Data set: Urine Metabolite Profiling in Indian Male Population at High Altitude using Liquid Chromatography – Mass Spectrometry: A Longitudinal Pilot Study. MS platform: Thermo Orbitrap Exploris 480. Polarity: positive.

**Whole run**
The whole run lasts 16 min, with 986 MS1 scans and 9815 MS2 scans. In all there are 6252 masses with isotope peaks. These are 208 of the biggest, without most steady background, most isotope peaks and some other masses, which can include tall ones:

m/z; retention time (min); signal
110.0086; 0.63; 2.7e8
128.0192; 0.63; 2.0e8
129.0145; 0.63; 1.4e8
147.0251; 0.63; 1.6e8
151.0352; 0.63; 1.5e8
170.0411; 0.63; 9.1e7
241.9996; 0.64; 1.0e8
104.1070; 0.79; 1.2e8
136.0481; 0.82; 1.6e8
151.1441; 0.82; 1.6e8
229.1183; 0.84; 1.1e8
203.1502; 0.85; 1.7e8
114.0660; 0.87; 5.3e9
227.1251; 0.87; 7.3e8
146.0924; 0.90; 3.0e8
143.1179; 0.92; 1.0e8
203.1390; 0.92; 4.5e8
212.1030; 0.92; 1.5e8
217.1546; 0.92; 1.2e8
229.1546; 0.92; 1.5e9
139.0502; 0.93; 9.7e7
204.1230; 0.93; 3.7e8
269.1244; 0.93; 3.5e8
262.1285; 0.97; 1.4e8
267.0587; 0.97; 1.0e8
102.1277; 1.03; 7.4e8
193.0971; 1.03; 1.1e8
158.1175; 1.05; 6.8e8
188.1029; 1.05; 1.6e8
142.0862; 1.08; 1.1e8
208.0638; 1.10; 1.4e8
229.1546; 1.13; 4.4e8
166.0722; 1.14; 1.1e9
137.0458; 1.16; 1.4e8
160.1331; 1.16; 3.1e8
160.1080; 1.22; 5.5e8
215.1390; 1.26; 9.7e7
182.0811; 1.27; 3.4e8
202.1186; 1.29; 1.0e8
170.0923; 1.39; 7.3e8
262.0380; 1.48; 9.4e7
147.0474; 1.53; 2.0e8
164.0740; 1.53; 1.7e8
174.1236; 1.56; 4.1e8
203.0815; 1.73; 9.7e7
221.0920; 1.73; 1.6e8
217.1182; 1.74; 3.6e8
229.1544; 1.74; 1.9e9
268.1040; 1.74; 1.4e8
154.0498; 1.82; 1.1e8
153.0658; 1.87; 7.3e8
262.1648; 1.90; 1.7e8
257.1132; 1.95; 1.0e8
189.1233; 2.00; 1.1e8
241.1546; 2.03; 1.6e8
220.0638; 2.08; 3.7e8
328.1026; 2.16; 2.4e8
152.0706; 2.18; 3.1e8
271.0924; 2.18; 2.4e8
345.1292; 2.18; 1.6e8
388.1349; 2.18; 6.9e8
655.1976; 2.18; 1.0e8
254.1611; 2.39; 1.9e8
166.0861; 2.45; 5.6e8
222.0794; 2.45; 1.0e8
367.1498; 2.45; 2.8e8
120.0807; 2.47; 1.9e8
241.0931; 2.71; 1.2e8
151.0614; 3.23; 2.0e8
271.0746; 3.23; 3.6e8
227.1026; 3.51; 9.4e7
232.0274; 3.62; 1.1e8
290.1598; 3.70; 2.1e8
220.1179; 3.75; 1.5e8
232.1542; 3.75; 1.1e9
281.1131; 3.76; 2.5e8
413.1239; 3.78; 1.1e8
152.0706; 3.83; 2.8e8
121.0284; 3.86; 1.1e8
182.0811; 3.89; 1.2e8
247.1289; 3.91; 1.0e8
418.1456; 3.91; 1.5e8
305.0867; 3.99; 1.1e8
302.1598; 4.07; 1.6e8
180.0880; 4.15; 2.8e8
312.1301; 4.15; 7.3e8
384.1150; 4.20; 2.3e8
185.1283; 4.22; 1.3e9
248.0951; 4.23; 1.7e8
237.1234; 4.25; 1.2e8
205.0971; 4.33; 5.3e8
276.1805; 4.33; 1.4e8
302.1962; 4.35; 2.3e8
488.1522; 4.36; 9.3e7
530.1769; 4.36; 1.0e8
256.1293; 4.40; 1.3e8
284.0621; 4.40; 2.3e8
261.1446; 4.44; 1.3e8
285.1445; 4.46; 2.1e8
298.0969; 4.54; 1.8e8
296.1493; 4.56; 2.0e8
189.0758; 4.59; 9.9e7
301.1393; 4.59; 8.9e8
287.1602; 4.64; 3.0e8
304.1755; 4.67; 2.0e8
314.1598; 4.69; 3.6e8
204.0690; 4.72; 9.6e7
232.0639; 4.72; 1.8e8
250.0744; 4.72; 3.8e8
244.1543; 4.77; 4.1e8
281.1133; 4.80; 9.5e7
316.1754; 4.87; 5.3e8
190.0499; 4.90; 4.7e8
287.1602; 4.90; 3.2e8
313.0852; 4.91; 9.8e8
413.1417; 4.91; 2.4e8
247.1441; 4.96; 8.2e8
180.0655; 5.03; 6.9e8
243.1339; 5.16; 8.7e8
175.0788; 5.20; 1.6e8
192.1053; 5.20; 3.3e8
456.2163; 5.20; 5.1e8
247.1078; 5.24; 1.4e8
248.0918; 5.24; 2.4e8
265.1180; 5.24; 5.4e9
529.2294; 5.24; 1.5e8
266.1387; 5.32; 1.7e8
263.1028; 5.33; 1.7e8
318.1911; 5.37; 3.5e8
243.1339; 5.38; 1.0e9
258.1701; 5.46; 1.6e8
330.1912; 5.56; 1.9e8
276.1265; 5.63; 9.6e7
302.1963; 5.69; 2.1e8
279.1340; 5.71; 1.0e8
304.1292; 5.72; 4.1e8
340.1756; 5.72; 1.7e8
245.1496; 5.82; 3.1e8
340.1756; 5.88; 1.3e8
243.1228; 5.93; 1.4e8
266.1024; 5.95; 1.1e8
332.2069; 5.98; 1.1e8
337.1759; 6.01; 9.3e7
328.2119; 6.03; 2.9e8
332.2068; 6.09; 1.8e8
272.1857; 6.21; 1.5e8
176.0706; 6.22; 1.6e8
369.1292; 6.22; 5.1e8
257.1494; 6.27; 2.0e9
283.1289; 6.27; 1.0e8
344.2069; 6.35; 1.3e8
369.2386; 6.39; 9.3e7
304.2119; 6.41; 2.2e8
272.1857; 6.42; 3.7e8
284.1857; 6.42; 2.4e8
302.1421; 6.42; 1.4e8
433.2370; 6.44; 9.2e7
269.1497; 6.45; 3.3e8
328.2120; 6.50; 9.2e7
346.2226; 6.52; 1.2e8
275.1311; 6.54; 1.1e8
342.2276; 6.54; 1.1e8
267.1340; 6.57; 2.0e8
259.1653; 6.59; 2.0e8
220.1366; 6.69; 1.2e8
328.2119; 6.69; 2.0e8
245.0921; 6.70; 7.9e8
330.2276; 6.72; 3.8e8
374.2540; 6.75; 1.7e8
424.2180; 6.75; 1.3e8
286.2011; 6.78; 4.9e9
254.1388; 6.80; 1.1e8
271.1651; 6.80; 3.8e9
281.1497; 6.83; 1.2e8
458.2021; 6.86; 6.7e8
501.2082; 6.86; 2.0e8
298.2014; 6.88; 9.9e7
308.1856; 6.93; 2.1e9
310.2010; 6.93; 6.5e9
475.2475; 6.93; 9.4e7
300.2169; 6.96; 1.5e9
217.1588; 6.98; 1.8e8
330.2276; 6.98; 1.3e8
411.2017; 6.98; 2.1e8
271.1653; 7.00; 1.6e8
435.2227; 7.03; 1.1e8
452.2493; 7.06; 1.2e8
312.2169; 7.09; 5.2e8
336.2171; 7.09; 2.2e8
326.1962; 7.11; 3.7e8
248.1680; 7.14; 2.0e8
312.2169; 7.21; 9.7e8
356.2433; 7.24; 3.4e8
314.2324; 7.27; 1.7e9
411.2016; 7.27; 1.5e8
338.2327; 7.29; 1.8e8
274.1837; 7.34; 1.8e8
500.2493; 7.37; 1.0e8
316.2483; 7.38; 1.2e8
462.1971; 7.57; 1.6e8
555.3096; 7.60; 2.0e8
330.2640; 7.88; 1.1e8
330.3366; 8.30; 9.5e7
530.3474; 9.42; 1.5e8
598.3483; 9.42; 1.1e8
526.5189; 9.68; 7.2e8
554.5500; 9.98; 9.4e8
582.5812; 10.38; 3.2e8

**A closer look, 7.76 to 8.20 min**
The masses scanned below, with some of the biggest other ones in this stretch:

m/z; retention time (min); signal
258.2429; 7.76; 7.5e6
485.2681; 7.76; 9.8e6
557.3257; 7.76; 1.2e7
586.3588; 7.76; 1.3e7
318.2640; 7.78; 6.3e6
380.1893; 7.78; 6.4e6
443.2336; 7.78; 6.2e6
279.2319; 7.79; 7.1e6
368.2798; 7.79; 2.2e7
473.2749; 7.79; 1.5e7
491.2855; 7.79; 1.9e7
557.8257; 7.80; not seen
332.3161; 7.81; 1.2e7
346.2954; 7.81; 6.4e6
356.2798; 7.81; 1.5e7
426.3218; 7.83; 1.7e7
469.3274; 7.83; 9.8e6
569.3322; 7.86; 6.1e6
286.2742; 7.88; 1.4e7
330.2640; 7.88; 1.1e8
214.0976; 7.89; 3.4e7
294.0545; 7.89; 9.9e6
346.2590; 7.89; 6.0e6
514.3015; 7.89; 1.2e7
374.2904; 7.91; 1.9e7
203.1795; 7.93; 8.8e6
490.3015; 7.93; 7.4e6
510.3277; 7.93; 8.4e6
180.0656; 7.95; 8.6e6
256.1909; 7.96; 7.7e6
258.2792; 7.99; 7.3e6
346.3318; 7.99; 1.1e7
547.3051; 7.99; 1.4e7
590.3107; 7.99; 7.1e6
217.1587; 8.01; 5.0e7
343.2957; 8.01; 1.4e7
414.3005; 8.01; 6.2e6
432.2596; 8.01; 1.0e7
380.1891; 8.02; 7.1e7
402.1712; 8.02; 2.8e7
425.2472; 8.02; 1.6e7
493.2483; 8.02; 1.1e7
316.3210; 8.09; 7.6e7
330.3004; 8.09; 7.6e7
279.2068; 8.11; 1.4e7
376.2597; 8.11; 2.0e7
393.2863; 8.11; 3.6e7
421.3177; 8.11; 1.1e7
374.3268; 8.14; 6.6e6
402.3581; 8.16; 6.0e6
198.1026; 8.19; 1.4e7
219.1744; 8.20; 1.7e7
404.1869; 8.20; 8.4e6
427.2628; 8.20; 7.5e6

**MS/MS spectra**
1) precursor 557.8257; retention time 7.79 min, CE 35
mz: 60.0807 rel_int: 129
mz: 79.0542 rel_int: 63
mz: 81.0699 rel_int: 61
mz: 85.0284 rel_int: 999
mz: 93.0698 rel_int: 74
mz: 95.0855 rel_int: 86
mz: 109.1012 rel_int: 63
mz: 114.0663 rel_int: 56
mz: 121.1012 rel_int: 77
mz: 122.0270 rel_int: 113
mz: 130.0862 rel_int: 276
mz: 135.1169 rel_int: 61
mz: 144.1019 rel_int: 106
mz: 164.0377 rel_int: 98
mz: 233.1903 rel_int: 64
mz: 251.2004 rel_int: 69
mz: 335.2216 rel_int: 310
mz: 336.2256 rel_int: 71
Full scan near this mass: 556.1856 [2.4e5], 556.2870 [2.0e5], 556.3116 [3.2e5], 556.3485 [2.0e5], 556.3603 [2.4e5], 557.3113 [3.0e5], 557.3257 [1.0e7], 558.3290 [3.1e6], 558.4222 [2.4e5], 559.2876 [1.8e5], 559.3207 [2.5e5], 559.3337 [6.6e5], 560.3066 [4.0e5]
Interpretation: Small ions: 144.1019 C7H14NO2+, 135.1169 C10H15+, 130.0862 C6H12NO2+, 121.1012 C9H13+, 114.0663 C4H8N3O+, 109.1012 C8H13+, 95.0855 C7H11+, 93.0698 C7H9+, 85.0284 C4H5O2+, 81.0699 C6H9+, 79.0542 C6H7+, 60.0807 C3H10N+. Commonly read as 85.0284 (the acylcarnitine marker), though other structures fit.

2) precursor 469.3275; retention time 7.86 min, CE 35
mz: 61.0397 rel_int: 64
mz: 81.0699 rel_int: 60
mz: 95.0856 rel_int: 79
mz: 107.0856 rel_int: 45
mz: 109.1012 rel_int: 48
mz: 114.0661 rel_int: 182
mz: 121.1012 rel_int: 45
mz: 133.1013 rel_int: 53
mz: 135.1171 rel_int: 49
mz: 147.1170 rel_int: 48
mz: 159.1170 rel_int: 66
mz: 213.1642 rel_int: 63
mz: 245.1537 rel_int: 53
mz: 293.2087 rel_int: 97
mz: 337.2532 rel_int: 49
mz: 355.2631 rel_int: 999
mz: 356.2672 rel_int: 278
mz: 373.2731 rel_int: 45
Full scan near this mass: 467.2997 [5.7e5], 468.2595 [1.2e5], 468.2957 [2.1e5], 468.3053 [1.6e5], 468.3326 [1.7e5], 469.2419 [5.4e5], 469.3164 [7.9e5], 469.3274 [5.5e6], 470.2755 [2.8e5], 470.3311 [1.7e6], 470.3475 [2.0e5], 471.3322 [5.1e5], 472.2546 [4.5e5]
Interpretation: Ion C25H45N2O6+, likely [M+NH4]+ of C25H41NO6; structure open. (p = 0.81).
Peaks: 81.0699 = C6H9+; 95.0856 = C7H11+; 107.0856 = C8H11+; 109.1012 = C8H13+; 121.1012 = C9H13+; 133.1013 = C10H13+; 135.1171 = C10H15+; 147.1170 = C11H15+; 159.1170 = C12H15+; 213.1642 = C16H21+; 245.1537 = C16H21O2+; 337.2532 = C24H33O+; 355.2631 = C24H35O2+; 373.2731 = C24H37O3+
Structure candidates for C25H41NO6 [M+NH4]+, most likely first: CC(CCC(=O)O)C1CCC2C3C(O)CC4CC(OC(N)=O)CCC4(C)C3CC(O)C12C (in silico), p=0.22; other, p=0.78

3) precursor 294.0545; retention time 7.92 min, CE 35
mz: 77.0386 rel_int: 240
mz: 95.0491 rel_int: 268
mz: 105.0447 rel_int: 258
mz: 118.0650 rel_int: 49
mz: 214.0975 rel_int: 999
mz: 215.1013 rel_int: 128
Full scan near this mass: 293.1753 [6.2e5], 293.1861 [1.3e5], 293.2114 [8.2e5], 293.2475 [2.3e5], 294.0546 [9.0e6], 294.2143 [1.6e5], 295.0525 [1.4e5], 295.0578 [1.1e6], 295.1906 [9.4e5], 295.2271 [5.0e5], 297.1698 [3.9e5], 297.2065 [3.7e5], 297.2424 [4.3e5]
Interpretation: Ion C12H12N3O4S+, likely [M+H]+ of C12H11N3O4S; structure open. (p = 0.85).
Peaks: 77.0386 = C6H5+; 95.0491 = C6H7O+; 105.0447 = C6H5N2+; 118.0650 = C8H8N+; 214.0975 = C12H12N3O+
Structure candidates for C12H11N3O4S [M+H]+, most likely first: (2-amino-5-phenyldiazenylphenyl) hydrogen sulfate, Nc1ccc(N=Nc2ccccc2)cc1OS(=O)(=O)O, p=0.17; O=S(=O)(O)ONc1ccc(N=Nc2ccccc2)cc1 (in silico), p=0.09; other, p=0.74

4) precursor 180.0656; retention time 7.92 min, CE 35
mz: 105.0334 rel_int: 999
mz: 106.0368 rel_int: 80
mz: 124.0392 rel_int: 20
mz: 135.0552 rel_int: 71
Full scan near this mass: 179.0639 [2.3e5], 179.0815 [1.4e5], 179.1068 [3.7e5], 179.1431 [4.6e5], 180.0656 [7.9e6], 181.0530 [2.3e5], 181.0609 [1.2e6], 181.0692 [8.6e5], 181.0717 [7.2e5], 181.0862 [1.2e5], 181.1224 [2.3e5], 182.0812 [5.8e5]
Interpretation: Ion formula C9H10NO3+; adduct and structure open. (p = 1.00). Likely class: Benzene and substituted derivatives.
Peaks: 105.0334 = C7H5O+

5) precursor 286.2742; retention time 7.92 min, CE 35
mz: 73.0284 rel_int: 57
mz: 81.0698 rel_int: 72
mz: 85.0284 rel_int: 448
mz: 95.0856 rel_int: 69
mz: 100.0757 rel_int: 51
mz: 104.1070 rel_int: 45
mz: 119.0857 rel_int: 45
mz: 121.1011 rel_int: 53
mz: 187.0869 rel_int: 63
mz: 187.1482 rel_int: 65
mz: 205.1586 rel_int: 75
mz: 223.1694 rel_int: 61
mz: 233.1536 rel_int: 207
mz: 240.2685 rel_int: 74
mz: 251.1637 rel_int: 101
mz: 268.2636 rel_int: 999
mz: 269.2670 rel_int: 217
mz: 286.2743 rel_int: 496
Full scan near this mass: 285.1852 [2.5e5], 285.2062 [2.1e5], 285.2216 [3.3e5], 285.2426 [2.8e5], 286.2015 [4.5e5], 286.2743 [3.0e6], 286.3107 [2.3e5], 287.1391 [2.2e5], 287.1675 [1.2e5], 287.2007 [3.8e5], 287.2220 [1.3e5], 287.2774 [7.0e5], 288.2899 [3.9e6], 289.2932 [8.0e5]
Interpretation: Ion formula C17H36NO2+; adduct and structure open. (p = 0.97).
Peaks: 73.0284 = C3H5O2+; 81.0698 = C6H9+; 85.0284 = C4H5O2+; 95.0856 = C7H11+; 100.0757 = C5H10NO+; 104.1070 = C5H14NO+; 119.0857 = C9H11+; 121.1011 = C9H13+; 240.2685 = C16H34N+; 268.2636 = C17H34NO+; 286.2743 = precursor
Structure candidates for C17H35NO2 [M+H]+, most likely first: 3-hydroxy-N-methylhexadecanamide, CCCCCCCCCCCCCC(O)CC(=O)NC, p=0.05; other, p=0.95

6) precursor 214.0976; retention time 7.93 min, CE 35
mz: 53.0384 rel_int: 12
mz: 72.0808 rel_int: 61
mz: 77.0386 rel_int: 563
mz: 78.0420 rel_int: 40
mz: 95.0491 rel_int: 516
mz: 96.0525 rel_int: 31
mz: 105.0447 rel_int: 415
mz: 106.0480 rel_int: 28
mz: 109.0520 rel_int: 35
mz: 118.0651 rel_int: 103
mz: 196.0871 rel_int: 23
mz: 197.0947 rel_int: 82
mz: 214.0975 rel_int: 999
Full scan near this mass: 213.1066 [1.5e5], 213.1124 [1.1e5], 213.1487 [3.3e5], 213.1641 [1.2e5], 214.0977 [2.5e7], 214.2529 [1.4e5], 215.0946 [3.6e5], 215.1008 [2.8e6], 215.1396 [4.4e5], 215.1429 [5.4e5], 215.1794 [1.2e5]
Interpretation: Ion formula C12H12N3O+; adduct and structure open. (p = 1.00).
Peaks: 77.0386 = C6H5+; 95.0491 = C6H7O+; 105.0447 = C6H5N2+; 118.0651 = C8H8N+; 196.0871 = C12H10N3+; 197.0947 = C12H11N3+•; 214.0975 = precursor

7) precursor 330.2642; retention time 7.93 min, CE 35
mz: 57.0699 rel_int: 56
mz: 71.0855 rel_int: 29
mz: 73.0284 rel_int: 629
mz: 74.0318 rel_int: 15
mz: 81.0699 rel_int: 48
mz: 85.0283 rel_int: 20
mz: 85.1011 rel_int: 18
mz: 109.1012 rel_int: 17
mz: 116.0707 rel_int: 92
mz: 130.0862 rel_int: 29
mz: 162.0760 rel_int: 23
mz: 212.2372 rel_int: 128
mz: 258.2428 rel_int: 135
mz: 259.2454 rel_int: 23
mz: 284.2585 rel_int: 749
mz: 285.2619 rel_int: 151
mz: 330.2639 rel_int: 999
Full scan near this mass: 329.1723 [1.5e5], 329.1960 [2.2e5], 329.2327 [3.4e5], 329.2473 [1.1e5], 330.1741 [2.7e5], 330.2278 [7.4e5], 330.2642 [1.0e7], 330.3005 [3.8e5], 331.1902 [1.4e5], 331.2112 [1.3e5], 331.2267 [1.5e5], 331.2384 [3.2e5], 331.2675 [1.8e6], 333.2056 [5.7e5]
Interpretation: Ion formula C18H36NO4+; adduct and structure open. (p = 0.96).
Peaks: 57.0699 = C4H9+; 73.0284 = C3H5O2+; 81.0699 = C6H9+; 116.0707 = C5H10NO2+; 212.2372 = C14H30N+; 258.2428 = C15H32NO2+; 284.2585 = C17H34NO2+; 330.2639 = precursor

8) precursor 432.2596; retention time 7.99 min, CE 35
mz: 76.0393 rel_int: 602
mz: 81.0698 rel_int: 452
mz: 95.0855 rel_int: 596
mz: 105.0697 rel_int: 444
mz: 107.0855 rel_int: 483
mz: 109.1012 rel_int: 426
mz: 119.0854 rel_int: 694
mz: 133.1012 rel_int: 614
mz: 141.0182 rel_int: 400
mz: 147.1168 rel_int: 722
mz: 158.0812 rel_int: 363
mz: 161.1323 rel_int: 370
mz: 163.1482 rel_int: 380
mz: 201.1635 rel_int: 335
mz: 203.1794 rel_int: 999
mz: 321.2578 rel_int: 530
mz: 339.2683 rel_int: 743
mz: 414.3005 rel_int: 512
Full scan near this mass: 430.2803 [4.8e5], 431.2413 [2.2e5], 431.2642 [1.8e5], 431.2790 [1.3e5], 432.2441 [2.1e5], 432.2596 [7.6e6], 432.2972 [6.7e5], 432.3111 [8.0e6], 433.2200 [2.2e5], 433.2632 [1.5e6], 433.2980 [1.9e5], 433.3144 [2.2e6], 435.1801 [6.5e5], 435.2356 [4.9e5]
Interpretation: Ion formula C21H38NO8+; adduct and structure open. A better scan would help confirm this. (p = 0.91) The spectrum may be mixed.
Peaks: 81.0698 = C6H9+; 95.0855 = C7H11+; 105.0697 = C8H9+; 107.0855 = C8H11+; 109.1012 = C8H13+; 119.0854 = C9H11+; 133.1012 = C10H13+; 141.0182 = C6H5O4+; 147.1168 = C11H15+; 158.0812 = C7H12NO3+; 161.1323 = C12H17+; 163.1482 = C12H19+; 201.1635 = C15H21+; 203.1794 = C15H23+

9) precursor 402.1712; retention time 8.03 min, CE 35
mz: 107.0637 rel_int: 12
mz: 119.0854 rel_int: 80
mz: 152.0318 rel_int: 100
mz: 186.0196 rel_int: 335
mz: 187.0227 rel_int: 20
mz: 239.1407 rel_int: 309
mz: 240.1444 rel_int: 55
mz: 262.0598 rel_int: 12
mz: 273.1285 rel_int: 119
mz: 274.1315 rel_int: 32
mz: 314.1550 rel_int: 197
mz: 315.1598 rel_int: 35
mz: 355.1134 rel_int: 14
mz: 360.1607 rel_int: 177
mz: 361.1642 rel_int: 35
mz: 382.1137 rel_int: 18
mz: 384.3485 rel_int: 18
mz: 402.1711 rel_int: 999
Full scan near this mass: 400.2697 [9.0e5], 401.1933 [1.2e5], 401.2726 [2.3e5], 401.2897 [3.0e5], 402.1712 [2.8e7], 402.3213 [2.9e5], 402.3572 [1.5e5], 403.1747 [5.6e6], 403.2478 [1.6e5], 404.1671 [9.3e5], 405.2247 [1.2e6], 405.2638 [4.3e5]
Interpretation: Ion C20H29NNaO4S+, likely [M+Na]+ of C20H29NO4S; structure open. (p = 0.97). Likely class: Carboxylic acids and derivatives.
Peaks: 119.0854 = C9H11+; 152.0318 = C5H7NNaO3+; 186.0196 = C5H9NNaO3S+; 239.1407 = C15H20NaO+; 273.1285 = C15H22NaOS+; 314.1550 = C17H25NNaOS+; 360.1607 = C18H27NNaO3S+; 402.1711 = precursor

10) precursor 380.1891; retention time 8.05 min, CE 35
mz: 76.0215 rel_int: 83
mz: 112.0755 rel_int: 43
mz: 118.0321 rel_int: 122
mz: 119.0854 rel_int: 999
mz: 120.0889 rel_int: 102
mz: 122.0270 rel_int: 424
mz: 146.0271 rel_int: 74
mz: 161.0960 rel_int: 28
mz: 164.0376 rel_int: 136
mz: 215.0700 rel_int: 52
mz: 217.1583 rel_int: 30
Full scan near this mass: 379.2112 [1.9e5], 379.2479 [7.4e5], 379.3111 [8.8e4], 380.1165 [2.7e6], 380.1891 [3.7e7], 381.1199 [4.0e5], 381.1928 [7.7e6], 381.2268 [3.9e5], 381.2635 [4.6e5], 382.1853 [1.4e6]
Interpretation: Elutes with scan 9, and the two masses fit one molecule, C20H29NO4S, as [M+Na]+ there and [M+H]+ here. That would make the ion C20H30NO4S+.
Peaks: 76.0215 = C2H6NS+; 112.0755 = C6H10NO+; 118.0321 = C4H8NOS+; 119.0854 = C9H11+; 122.0270 = C3H8NO2S+; 146.0271 = C5H8NO2S+; 164.0376 = C5H10NO3S+; 215.0700 = C13H11O3+

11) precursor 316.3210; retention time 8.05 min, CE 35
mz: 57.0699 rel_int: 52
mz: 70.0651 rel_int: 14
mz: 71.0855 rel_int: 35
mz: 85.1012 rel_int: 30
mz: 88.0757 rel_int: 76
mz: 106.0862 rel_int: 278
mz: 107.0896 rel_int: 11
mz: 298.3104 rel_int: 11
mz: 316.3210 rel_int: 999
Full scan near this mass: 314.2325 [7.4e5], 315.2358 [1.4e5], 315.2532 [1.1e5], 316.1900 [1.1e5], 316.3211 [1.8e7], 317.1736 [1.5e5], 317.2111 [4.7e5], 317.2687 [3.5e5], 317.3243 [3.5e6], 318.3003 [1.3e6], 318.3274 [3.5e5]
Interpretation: Ion formula C19H42NO2+; adduct and structure open. (p = 1.00).
Peaks: 57.0699 = C4H9+; 71.0855 = C5H11+; 85.1012 = C6H13+; 316.3210 = precursor

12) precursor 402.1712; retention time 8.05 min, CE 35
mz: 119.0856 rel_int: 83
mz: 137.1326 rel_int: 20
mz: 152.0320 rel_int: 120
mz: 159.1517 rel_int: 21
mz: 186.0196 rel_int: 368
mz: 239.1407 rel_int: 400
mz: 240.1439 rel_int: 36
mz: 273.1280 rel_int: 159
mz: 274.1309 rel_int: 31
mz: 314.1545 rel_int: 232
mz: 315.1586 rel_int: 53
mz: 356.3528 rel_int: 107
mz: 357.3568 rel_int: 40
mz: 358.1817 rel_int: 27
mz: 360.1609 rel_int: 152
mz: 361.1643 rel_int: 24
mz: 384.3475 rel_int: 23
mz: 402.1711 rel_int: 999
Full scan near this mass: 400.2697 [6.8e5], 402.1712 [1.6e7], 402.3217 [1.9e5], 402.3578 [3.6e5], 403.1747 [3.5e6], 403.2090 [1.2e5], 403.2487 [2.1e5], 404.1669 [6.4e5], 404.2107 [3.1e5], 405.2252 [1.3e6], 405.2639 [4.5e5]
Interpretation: Ion C20H29NNaO4S+, likely [M+Na]+ of C20H29NO4S; structure open. (p = 0.96). Likely class: Carboxylic acids and derivatives.
Peaks: 119.0856 = C9H11+; 137.1326 = C10H17+; 152.0320 = C5H7NNaO3+; 186.0196 = C5H9NNaO3S+; 239.1407 = C15H20NaO+; 273.1280 = C15H22NaOS+; 314.1545 = C17H25NNaOS+; 358.1817 = C19H29NNaO2S+; 360.1609 = C18H27NNaO3S+; 402.1711 = precursor

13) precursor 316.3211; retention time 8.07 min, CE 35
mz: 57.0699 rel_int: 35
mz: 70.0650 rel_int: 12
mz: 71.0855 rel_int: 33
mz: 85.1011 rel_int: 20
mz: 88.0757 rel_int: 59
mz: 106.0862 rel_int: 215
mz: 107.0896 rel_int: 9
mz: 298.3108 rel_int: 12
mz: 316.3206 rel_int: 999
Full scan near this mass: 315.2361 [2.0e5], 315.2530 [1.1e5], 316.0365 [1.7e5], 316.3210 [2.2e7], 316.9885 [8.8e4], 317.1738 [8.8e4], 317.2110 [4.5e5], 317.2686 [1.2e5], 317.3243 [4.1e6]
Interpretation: Ion formula C19H42NO2+; adduct and structure open. (p = 1.00).
Peaks: 57.0699 = C4H9+; 71.0855 = C5H11+; 85.1011 = C6H13+; 298.3108 = C19H40NO+; 316.3206 = precursor

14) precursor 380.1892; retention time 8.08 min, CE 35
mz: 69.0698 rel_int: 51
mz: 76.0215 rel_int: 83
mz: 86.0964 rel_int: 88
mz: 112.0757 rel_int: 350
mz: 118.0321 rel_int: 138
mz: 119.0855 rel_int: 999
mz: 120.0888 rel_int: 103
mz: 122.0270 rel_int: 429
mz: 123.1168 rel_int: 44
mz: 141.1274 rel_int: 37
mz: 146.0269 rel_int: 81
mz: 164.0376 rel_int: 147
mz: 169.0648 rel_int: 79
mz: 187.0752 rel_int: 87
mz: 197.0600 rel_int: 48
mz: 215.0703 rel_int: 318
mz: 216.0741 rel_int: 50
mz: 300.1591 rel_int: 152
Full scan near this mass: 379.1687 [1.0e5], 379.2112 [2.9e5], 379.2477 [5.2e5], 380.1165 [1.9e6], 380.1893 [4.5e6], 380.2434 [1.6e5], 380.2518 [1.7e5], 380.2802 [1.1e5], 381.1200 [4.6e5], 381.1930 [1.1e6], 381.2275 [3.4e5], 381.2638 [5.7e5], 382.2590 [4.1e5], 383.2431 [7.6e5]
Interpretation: Comes out with scan 9, and the two masses fit one molecule, C20H29NO4S, as [M+Na]+ there and [M+H]+ here. That would make the ion C20H30NO4S+.
Peaks: 69.0698 = C5H9+; 76.0215 = C2H6NS+; 86.0964 = C5H12N+; 112.0757 = C6H10NO+; 118.0321 = C4H8NOS+; 119.0855 = C9H11+; 122.0270 = C3H8NO2S+; 123.1168 = C9H15+; 146.0269 = C5H8NO2S+; 164.0376 = C5H10NO3S+; 169.0648 = C12H9O+; 187.0752 = C12H11O2+; 197.0600 = C13H9O2+; 215.0703 = C13H11O3+; 300.1591 = C18H22NO3+

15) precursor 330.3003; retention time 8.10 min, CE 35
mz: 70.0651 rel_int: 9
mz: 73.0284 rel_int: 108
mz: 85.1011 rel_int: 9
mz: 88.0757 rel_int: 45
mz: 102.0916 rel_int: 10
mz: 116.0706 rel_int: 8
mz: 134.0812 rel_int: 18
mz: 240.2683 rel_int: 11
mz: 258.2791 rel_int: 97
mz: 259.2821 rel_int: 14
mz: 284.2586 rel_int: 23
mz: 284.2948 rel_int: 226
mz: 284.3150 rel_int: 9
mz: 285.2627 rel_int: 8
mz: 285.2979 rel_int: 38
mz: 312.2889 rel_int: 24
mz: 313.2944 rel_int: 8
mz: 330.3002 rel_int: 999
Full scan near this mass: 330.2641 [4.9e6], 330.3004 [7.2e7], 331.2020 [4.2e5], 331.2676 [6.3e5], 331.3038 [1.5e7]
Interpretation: Ion formula C19H40NO3+; adduct and structure open. (p = 0.97).
Peaks: 70.0651 = C4H8N+; 73.0284 = C3H5O2+; 88.0757 = C4H10NO+; 102.0916 = C5H12NO+; 134.0812 = C5H12NO3+; 240.2683 = C16H34N+; 258.2791 = C16H36NO+; 284.2586 = C17H34NO2+; 284.2948 = C18H38NO+; 312.2889 = C19H38NO2+; 330.3002 = precursor

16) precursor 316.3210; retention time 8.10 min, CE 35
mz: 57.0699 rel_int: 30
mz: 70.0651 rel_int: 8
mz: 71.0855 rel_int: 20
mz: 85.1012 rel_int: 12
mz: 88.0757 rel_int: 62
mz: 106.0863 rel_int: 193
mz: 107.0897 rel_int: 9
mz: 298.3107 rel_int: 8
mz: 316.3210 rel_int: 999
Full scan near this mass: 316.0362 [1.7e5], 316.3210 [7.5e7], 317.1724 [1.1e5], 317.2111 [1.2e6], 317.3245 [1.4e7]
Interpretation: Ion formula C19H42NO2+; adduct and structure open. (p = 1.00).
Peaks: 57.0699 = C4H9+; 71.0855 = C5H11+; 85.1012 = C6H13+; 298.3107 = C19H40NO+; 316.3210 = precursor

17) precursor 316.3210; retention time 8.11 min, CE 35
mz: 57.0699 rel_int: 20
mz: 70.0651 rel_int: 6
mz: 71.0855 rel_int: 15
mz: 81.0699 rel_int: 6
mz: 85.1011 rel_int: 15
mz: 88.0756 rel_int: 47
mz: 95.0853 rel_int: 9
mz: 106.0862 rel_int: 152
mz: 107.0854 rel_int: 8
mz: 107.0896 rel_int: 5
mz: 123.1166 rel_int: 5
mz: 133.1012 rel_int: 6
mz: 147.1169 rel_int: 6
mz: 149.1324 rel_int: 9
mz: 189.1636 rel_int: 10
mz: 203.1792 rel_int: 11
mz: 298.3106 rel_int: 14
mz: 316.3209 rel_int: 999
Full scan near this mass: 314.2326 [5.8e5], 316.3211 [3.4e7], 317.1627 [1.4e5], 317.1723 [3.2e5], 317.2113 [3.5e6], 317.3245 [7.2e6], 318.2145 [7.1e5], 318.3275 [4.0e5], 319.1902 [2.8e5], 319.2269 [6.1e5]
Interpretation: Ion formula C19H42NO2+; adduct and structure open. (p = 1.00).
Peaks: 57.0699 = C4H9+; 71.0855 = C5H11+; 85.1011 = C6H13+; 95.0853 = C7H11+; 107.0854 = C8H11+; 149.1324 = C11H17+; 298.3106 = C19H40NO+; 316.3209 = precursor

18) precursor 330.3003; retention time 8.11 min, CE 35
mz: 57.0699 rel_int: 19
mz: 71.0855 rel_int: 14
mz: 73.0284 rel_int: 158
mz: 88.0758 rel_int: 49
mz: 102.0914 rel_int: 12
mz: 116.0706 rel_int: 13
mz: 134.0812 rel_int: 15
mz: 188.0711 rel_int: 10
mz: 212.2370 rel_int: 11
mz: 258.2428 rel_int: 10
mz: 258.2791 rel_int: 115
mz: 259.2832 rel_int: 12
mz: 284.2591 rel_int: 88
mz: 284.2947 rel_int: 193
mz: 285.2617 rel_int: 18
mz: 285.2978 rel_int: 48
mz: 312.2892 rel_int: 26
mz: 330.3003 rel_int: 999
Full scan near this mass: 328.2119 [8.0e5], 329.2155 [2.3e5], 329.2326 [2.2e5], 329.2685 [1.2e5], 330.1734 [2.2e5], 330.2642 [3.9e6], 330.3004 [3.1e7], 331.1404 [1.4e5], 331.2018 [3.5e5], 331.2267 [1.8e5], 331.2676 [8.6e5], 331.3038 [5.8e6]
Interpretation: Ion formula C19H40NO3+; adduct and structure open. (p = 0.98).
Peaks: 57.0699 = C4H9+; 71.0855 = C5H11+; 73.0284 = C3H5O2+; 88.0758 = C4H10NO+; 102.0914 = C5H12NO+; 116.0706 = C5H10NO2+; 134.0812 = C5H12NO3+; 212.2370 = C14H30N+; 258.2428 = C15H32NO2+; 258.2791 = C16H36NO+; 284.2591 = C17H34NO2+; 284.2947 = C18H38NO+; 312.2892 = C19H38NO2+; 330.3003 = precursor

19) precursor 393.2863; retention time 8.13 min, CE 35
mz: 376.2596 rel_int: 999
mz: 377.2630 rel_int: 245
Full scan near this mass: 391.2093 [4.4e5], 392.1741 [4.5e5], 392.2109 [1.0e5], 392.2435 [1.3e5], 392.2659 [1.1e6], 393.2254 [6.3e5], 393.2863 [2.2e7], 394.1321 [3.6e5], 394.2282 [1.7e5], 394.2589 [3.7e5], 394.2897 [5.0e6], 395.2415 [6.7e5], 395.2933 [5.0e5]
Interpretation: Tentative composition C21H37N4O3+. (p = 0.68).
Peaks: 376.2596 = C21H34N3O3+

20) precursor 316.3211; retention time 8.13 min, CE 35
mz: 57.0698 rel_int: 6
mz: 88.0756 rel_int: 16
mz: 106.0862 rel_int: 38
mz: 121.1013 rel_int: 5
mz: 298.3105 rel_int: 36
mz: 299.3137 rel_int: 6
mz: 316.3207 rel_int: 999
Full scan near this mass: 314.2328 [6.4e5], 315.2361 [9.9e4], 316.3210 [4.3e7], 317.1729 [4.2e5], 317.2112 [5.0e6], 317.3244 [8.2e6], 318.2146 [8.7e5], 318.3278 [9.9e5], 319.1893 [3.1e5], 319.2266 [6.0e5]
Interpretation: Ion formula C19H42NO2+; adduct and structure open. (p = 1.00).
Peaks: 57.0698 = C4H9+; 121.1013 = C9H13+; 298.3105 = C19H40NO+; 316.3207 = precursor

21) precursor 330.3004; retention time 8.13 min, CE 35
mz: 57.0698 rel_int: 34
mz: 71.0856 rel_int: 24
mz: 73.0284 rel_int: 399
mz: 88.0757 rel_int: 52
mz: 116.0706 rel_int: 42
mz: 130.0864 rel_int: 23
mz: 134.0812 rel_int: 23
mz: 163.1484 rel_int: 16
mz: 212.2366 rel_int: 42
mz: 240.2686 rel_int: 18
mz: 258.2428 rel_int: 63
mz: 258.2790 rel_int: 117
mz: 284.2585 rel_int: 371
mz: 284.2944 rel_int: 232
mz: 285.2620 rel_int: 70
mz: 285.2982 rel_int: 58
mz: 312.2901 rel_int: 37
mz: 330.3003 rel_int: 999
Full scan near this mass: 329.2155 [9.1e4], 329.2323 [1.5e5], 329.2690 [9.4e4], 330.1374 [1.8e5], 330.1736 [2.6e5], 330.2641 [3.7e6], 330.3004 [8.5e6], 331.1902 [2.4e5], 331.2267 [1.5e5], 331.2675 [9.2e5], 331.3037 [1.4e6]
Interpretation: Ion formula C19H40NO3+; adduct and structure open. (p = 0.98).
Peaks: 57.0698 = C4H9+; 71.0856 = C5H11+; 73.0284 = C3H5O2+; 88.0757 = C4H10NO+; 116.0706 = C5H10NO2+; 130.0864 = C6H12NO2+; 134.0812 = C5H12NO3+; 163.1484 = C12H19+; 212.2366 = C14H30N+; 240.2686 = C16H34N+; 258.2428 = C15H32NO2+; 258.2790 = C16H36NO+; 284.2585 = C17H34NO2+; 284.2944 = C18H38NO+; 312.2901 = C19H38NO2+; 330.3003 = precursor

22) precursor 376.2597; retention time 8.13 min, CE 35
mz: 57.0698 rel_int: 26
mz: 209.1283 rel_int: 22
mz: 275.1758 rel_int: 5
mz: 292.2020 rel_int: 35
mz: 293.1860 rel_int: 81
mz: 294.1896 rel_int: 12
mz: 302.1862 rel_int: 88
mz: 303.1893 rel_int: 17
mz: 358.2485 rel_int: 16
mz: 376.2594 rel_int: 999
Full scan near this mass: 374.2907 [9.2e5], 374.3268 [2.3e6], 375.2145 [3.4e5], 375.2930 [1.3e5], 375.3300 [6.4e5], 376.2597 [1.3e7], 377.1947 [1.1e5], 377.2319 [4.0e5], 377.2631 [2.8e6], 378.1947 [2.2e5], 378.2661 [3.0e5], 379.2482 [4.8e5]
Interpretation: Appears at about the same time as scan 19, which has this ion among its fragments, so it may be a piece formed before the scan. Without that clue: Ion formula C21H34N3O3+; adduct and structure open. (p = 0.93).
Peaks: 57.0698 = C4H9+; 209.1283 = C11H17N2O2+; 275.1758 = C16H23N2O2+; 292.2020 = C16H26N3O2+; 293.1860 = C16H25N2O3+; 302.1862 = C17H24N3O2+; 358.2485 = C21H32N3O2+; 376.2594 = precursor

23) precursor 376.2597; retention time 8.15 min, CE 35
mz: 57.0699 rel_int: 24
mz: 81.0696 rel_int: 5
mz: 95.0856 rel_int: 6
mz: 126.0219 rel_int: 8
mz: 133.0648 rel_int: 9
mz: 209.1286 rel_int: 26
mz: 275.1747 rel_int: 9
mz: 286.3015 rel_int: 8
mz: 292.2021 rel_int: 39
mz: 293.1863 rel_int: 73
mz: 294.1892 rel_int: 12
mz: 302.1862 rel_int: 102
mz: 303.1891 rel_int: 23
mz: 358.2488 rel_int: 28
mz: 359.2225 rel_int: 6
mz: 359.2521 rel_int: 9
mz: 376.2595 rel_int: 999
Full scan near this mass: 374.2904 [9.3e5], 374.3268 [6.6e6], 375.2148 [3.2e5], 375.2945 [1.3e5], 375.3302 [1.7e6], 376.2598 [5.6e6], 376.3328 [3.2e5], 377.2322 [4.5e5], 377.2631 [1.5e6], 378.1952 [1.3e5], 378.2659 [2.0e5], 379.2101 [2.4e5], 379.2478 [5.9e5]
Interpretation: Appears at about the same time as scan 19, which has this ion among its fragments, so it may be a piece formed before the scan. From this scan alone: Ion formula C21H34N3O3+; adduct and structure open. (p = 0.93). Likely class: Benzene and substituted derivatives.
Peaks: 57.0699 = C4H9+; 81.0696 = C6H9+; 95.0856 = C7H11+; 133.0648 = C9H9O+; 209.1286 = C11H17N2O2+; 275.1747 = C16H23N2O2+; 292.2021 = C16H26N3O2+; 293.1863 = C16H25N2O3+; 302.1862 = C17H24N3O2+; 358.2488 = C21H32N3O2+; 376.2595 = precursor

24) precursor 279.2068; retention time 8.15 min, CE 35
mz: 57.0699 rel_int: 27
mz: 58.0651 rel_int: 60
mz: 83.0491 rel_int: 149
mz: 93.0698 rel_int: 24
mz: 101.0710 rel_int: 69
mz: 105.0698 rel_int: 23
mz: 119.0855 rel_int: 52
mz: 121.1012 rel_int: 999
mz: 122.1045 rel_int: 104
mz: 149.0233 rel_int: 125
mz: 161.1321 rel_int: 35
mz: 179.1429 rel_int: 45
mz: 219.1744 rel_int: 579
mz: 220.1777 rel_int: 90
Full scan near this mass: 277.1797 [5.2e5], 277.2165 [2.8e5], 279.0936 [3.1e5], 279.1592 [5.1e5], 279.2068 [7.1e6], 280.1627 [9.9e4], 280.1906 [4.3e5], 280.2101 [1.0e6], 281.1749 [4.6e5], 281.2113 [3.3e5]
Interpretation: Tentative composition C16H27N2O2+. (p = 0.63).
Peaks: 58.0651 = C3H8N+; 83.0491 = C5H7O+; 101.0710 = C4H9N2O+; 119.0855 = C9H11+; 121.1012 = C9H13+; 179.1429 = C12H19O+; 219.1744 = C15H23O+

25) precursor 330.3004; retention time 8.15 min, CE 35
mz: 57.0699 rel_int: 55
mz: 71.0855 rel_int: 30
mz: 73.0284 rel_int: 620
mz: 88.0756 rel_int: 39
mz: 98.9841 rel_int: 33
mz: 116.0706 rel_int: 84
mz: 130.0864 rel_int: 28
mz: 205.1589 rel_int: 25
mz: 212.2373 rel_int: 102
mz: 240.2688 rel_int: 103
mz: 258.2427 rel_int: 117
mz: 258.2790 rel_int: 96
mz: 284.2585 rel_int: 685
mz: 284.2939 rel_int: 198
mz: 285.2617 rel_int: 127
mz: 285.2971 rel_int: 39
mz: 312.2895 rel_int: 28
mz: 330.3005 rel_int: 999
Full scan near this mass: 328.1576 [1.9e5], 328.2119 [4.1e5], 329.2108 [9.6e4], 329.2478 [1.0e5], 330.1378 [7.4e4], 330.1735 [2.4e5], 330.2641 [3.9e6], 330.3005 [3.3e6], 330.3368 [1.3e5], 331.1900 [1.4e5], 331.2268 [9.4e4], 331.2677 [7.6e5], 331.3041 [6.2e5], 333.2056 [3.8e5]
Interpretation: Ion formula C19H40NO3+; adduct and structure open. (p = 0.98).
Peaks: 57.0699 = C4H9+; 71.0855 = C5H11+; 73.0284 = C3H5O2+; 88.0756 = C4H10NO+; 116.0706 = C5H10NO2+; 130.0864 = C6H12NO2+; 212.2373 = C14H30N+; 240.2688 = C16H34N+; 258.2427 = C15H32NO2+; 258.2790 = C16H36NO+; 284.2585 = C17H34NO2+; 284.2939 = C18H38NO+; 312.2895 = C19H38NO2+; 330.3005 = precursor

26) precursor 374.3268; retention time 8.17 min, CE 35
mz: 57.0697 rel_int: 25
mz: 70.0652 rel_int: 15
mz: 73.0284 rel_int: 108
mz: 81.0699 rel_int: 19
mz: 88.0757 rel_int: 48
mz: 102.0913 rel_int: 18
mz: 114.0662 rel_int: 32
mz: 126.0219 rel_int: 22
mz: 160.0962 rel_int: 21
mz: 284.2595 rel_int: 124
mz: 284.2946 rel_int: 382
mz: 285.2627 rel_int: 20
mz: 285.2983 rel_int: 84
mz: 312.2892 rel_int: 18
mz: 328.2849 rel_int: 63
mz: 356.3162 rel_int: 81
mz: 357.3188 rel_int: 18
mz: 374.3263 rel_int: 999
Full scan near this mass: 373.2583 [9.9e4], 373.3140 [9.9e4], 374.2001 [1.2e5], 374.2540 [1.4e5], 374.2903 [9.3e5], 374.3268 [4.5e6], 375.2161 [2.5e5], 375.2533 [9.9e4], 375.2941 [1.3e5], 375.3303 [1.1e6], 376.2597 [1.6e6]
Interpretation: Tentative composition C21H44NO4+. (p = 0.66).
Peaks: 57.0697 = C4H9+; 70.0652 = C4H8N+; 73.0284 = C3H5O2+; 81.0699 = C6H9+; 88.0757 = C4H10NO+; 102.0913 = C5H12NO+; 160.0962 = C7H14NO3+; 284.2946 = C18H38NO+; 312.2892 = C19H38NO2+; 328.2849 = C19H38NO3+; 356.3162 = C21H42NO3+; 374.3263 = precursor

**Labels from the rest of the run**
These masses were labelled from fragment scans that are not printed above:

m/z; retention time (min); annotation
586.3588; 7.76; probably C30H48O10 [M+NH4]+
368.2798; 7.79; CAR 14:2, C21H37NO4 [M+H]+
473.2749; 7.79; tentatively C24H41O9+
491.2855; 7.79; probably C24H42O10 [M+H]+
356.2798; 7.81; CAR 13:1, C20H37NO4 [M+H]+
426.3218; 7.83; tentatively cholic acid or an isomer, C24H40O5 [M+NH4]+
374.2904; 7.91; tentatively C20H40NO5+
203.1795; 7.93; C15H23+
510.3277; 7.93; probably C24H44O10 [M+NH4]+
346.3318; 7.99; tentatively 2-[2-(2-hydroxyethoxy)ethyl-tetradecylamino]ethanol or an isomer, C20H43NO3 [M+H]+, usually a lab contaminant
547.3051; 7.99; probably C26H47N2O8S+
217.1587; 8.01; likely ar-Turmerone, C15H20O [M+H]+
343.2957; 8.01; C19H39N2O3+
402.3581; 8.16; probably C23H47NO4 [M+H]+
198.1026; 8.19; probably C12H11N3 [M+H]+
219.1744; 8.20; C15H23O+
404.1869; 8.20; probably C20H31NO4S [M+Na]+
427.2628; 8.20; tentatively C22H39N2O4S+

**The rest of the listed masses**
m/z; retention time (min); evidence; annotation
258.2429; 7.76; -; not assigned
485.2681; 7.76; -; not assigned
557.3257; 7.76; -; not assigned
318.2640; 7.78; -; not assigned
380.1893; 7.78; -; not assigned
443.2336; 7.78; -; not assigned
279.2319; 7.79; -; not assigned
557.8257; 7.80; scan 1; not assigned
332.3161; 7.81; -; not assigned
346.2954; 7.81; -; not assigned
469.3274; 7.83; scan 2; probably C25H41NO6 [M+NH4]+
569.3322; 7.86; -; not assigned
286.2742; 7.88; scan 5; C17H36NO2+
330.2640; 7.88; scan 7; C18H36NO4+
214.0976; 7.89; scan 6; C12H12N3O+
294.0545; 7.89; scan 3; probably C12H11N3O4S [M+H]+
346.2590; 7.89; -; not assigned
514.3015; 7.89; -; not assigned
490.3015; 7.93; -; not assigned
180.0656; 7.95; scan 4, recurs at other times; C9H10NO3+ (perhaps background, or a peak's tail)
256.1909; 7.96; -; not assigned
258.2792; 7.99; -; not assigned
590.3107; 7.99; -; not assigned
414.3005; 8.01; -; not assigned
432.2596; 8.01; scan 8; probably C21H38NO8+ (the spectrum may be mixed)
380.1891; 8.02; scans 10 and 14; probably C20H29NO4S [M+H]+
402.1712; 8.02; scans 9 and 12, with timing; probably [M+Na]+ of the molecule that gives 380.1891 (C20H29NO4S)
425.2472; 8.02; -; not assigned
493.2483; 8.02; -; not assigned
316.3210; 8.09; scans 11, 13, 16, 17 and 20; C19H42NO2+
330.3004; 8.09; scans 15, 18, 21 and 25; C19H40NO3+
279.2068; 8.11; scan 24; tentatively C16H27N2O2+
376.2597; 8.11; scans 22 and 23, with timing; C21H34N3O3+, probably an in-source fragment of the molecule that gives 393.2863 (tentatively C21H37N4O3+)
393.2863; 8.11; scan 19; tentatively C21H37N4O3+
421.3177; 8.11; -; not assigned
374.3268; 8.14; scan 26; tentatively C21H44NO4+

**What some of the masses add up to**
- At 8.02 min, 2 masses probably come from one molecule, C20H29NO4S: 380.1891 [M+H]+ and 402.1712 [M+Na]+.